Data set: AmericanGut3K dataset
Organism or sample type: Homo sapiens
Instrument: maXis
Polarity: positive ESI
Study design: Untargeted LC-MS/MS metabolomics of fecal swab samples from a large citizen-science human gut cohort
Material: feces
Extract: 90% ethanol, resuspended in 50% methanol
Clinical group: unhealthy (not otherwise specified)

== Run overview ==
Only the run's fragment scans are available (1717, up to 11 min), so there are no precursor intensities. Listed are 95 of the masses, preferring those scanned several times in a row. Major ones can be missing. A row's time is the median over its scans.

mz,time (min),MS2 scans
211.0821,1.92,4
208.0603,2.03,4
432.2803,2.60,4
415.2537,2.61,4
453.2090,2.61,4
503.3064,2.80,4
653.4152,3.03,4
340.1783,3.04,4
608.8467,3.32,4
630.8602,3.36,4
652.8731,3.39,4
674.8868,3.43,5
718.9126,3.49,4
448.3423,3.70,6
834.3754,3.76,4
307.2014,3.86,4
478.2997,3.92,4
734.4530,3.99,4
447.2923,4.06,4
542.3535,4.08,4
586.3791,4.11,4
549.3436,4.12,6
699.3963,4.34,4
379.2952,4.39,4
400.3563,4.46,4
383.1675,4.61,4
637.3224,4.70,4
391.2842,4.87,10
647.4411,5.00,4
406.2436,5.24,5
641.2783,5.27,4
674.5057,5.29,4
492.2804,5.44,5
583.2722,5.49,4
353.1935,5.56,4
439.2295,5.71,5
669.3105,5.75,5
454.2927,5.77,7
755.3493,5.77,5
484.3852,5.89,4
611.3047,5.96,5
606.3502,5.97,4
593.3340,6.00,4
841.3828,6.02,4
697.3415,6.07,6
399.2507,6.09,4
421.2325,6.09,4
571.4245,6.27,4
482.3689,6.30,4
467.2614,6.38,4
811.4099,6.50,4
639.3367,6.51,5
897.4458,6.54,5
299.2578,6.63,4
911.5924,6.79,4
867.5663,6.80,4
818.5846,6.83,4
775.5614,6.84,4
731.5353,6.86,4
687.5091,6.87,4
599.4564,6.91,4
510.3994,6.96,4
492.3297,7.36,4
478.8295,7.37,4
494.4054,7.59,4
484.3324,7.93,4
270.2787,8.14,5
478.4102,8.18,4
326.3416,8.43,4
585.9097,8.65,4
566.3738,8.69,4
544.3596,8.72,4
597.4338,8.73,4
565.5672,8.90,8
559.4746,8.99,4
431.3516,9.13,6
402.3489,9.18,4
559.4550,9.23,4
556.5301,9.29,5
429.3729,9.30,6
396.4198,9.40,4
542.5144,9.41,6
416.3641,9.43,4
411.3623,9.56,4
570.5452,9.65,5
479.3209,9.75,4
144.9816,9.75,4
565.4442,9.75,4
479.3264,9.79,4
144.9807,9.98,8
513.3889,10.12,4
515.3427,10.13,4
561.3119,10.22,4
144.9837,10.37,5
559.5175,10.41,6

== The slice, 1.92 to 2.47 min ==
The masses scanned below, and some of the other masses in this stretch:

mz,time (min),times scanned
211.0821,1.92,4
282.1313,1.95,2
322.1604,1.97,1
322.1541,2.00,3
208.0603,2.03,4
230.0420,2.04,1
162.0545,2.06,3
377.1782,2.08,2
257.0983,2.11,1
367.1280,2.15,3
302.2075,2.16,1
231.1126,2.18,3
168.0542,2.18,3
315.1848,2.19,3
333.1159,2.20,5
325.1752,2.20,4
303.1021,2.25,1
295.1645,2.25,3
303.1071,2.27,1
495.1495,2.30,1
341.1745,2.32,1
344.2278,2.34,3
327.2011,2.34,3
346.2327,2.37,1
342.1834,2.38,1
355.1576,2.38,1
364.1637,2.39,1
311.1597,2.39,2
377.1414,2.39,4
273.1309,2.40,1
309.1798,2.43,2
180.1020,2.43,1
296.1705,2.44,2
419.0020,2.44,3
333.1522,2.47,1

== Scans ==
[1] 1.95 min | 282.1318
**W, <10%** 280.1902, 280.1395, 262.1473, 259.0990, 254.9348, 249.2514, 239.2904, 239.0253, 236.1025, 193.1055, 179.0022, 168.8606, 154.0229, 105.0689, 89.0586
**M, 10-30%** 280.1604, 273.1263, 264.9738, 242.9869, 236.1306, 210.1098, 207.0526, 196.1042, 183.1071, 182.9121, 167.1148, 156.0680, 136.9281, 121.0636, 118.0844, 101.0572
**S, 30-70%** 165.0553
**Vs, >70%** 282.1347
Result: Tentative composition C14H20NO5+. This scan alone may not settle the call.

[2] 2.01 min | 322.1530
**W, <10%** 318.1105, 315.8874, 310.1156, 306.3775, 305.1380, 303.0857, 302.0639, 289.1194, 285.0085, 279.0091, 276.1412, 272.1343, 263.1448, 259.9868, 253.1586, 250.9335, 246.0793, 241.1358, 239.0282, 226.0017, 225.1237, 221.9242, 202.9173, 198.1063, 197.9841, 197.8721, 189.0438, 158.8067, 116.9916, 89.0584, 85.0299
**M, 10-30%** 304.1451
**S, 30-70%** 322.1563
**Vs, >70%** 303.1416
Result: Tentative composition C19H20N3O2+. This scan alone may not settle the call.

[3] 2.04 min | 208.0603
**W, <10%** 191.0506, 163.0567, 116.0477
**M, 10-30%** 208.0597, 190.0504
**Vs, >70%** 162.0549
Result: C10H10NO4+; most likely C10H9NO4 as [M+H]+. No structure assigned. This scan alone may not settle the call. (p = 0.92).
Fragment ions: 208.0597 precursor | 190.0504 C10H8NO3+ (H2O lost) | 162.0549 C9H8NO2+ (CH2O2 lost)

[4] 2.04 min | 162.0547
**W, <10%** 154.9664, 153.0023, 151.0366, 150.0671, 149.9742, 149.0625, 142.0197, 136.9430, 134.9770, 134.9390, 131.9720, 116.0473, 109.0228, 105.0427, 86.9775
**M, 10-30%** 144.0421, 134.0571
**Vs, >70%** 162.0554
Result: Composition C9H8NO2+; not identified further. This scan alone may not settle the call.

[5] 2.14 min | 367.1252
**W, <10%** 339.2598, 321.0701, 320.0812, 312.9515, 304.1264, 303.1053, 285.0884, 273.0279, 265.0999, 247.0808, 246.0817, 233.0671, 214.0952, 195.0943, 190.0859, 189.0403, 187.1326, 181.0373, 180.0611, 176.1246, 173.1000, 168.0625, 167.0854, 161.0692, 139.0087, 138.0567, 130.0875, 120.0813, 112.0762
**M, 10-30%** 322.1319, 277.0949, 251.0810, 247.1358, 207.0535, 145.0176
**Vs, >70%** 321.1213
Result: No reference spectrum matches. No confident formula. By mass alone: 120.0813 C8H10N+, 112.0762 C6H10NO+.

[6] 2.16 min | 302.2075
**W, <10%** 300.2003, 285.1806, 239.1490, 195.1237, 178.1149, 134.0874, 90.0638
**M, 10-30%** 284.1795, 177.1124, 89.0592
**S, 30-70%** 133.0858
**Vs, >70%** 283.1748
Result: Likely magnesium adduct ion: MgC16H31O2Na+. (p = 0.53)

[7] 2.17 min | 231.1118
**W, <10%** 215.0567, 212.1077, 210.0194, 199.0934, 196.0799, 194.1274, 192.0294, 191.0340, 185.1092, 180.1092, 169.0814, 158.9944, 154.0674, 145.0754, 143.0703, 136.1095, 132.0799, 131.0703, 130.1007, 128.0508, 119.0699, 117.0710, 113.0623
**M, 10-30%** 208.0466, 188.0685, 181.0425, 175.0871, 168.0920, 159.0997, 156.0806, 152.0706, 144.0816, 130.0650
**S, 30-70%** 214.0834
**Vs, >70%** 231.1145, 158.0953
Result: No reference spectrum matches. No confident formula. Precursor loses C2H5NO2 to 156.0806. By mass alone: 158.0953 C11H12N+, 156.0806 C11H10N+, 152.0706 C8H10NO2+, 145.0754 C9H9N2+, 132.0799 C9H10N+, 130.0650 C9H8N+.

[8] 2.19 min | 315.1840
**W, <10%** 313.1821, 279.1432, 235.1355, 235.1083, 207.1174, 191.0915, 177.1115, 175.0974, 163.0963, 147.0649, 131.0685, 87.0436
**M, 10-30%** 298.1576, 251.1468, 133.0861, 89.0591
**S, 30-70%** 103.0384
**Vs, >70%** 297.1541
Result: Likely magnesium adduct ion: MgC15H31O3S+. (p = 0.50)

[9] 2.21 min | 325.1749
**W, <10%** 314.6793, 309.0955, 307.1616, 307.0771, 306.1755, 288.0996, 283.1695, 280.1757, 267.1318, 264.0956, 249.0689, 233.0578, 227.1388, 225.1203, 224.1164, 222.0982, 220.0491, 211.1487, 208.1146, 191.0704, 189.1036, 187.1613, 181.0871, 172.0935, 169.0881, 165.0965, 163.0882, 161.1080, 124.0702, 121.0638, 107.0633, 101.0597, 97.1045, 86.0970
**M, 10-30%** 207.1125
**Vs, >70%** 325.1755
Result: Tentative composition C16H25N2O5+. This scan alone may not settle the call. (p = 0.67).
Fragment ions: 325.1755 precursor | 207.1125 C11H15N2O2+ | 161.1080 C10H13N2+ | 101.0597 C5H9O2+ | 86.0970 C5H12N+

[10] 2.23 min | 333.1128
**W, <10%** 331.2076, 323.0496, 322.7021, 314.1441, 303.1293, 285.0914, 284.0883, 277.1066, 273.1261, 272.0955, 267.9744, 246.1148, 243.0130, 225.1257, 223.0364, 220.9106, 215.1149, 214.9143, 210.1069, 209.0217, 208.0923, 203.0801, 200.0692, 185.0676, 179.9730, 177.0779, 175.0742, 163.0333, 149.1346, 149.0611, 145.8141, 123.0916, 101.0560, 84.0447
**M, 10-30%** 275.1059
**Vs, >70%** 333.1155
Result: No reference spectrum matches. No confident formula. By mass alone: 123.0916 C7H11N2+, 84.0447 C4H6NO+. Possible markers: 84.0447 (glutamate or glutamine fragment).

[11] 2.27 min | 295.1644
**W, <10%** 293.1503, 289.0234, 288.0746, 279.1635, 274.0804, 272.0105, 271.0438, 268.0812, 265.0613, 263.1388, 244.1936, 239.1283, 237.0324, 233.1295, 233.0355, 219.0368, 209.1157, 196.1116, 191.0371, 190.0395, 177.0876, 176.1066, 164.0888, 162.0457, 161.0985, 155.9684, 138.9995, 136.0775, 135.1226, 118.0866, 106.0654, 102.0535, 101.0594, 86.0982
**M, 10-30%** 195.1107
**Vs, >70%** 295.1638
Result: Composition C15H23N2O4+; not identified further. This scan alone may not settle the call.

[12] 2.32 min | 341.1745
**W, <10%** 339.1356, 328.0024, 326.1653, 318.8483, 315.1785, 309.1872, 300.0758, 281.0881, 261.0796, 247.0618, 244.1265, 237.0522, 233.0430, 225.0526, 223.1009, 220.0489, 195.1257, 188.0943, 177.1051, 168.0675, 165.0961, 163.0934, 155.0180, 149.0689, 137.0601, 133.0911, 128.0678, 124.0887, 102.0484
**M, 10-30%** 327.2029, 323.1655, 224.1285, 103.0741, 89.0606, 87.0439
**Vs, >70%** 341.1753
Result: Tentative composition C21H25O4+.

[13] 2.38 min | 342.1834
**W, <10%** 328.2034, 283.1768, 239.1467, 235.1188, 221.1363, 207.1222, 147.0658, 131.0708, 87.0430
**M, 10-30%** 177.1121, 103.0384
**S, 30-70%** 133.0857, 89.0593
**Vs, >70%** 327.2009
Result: Likely magnesium adduct ion: MgC18H28N3S+. (p = 0.64)

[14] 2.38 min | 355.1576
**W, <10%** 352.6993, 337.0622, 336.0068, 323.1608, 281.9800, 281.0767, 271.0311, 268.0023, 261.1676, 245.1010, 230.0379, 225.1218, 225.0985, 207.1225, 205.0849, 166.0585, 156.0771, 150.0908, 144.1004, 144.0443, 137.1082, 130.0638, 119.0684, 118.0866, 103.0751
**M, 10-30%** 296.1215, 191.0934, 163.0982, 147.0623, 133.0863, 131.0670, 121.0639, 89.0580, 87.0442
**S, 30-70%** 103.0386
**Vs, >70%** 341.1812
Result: Tentative composition C14H27O10+. This scan alone may not settle the call. Much of the strong signal is not assigned to this ion.

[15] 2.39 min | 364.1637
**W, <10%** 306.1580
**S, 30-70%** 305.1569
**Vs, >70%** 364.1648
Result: Tentative composition C21H22N3O3+. This scan alone may not settle the call.

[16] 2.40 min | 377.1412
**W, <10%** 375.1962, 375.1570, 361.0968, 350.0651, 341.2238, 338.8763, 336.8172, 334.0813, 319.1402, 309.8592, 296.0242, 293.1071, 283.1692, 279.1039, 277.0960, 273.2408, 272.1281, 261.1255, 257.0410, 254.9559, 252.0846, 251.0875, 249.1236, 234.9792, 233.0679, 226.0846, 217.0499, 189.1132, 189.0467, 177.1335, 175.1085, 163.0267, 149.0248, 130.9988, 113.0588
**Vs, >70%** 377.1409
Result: Tentative composition C14H26NaO10+. This scan alone may not settle the call.

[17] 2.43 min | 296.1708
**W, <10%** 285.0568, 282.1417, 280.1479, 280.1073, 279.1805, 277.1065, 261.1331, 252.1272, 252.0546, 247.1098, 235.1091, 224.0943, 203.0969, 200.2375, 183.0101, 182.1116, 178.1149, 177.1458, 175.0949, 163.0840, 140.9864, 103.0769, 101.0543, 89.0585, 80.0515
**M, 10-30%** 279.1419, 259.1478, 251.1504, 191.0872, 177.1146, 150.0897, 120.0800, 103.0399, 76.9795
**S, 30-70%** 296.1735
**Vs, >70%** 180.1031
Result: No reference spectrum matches. No confident formula. By mass alone: 120.0800 C8H10N+, 89.0585 C4H9O2+.

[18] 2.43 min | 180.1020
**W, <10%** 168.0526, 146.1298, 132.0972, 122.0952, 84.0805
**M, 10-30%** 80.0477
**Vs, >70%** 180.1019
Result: C10H14NO2+; most likely C10H13NO2 as [M+H]+. No structure assigned.

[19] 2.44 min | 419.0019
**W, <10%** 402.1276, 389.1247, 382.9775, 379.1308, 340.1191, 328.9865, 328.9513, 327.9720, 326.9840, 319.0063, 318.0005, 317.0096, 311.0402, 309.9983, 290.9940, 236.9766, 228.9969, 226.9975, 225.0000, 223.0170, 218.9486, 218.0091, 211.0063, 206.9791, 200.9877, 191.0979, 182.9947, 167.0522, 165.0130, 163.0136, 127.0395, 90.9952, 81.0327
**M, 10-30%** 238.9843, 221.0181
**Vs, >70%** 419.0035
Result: [M+Na]+ of C12H19Cl3O8; a weak lead is Sucralose, OCC1OC(OC2(CCl)OC(CCl)C(O)C2O)C(O)C(O)C1Cl or something close to it. This scan alone may not settle the call. (p = 0.52).
Fragment ions: 419.0035 precursor | 311.0402 C10H18Cl2NaO5+ | 290.9940 C9H14Cl3O4+ | 238.9843 C6H10Cl2NaO4+ | 236.9766 C5H7ClNaO7+ | 221.0181 C6H11ClNaO5+ | 211.0063 C11H9Cl2+ | 200.9877 C9H7Cl2O+ | 163.0136 C4H9ClNaO3+ | 127.0395 C6H7O3+ | 90.9952 C3H4ClO+ | 81.0327 C5H5O+

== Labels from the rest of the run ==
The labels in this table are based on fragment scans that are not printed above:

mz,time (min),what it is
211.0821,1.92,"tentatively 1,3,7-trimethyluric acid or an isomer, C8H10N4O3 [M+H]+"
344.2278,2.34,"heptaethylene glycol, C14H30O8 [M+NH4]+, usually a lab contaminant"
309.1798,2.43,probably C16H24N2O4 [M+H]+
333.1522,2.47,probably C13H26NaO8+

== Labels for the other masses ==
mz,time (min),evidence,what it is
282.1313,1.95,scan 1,tentatively C14H20NO5+
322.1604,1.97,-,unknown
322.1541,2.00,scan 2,tentatively C19H20N3O2+
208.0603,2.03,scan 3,probably C10H9NO4 [M+H]+
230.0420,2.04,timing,probably [M+Na]+ of the molecule that gives 208.0603 (C10H9NO4)
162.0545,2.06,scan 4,probably C9H8NO2+
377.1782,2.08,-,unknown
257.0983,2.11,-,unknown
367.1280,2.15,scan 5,unknown
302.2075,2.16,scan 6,probably a magnesium adduct ion
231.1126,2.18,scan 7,unknown
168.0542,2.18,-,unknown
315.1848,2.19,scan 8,probably a magnesium adduct ion
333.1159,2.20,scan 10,unknown
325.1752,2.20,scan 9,tentatively C16H25N2O5+
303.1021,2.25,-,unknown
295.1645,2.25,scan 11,probably C15H23N2O4+
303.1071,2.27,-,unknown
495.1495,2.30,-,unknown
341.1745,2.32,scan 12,tentatively C21H25O4+
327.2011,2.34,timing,"probably [M+H]+ of the molecule that gives 344.2278 (heptaethylene glycol), usually a lab contaminant"
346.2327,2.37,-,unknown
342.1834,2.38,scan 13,"probably a magnesium adduct ion, in a PEG-type series, so probably a contaminant"
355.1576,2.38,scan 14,tentatively C14H27O10+ (the spectrum may be mixed)
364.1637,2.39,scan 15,tentatively C21H22N3O3+
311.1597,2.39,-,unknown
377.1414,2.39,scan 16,tentatively C14H26NaO10+
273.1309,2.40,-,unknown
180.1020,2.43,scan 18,probably C10H13NO2 [M+H]+
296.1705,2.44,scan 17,unknown
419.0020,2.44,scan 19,"tentatively Sucralose or an isomer, C12H19Cl3O8 [M+Na]+"

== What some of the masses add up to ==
- At 2.03 min, 2 masses probably come from one molecule, C10H9NO4: 208.0603 [M+H]+ and 230.0420 [M+Na]+.
- At 2.34 min, 2 masses probably come from one molecule, heptaethylene glycol (C14H30O8), usually a lab contaminant: 344.2278 [M+NH4]+ and 327.2011 [M+H]+.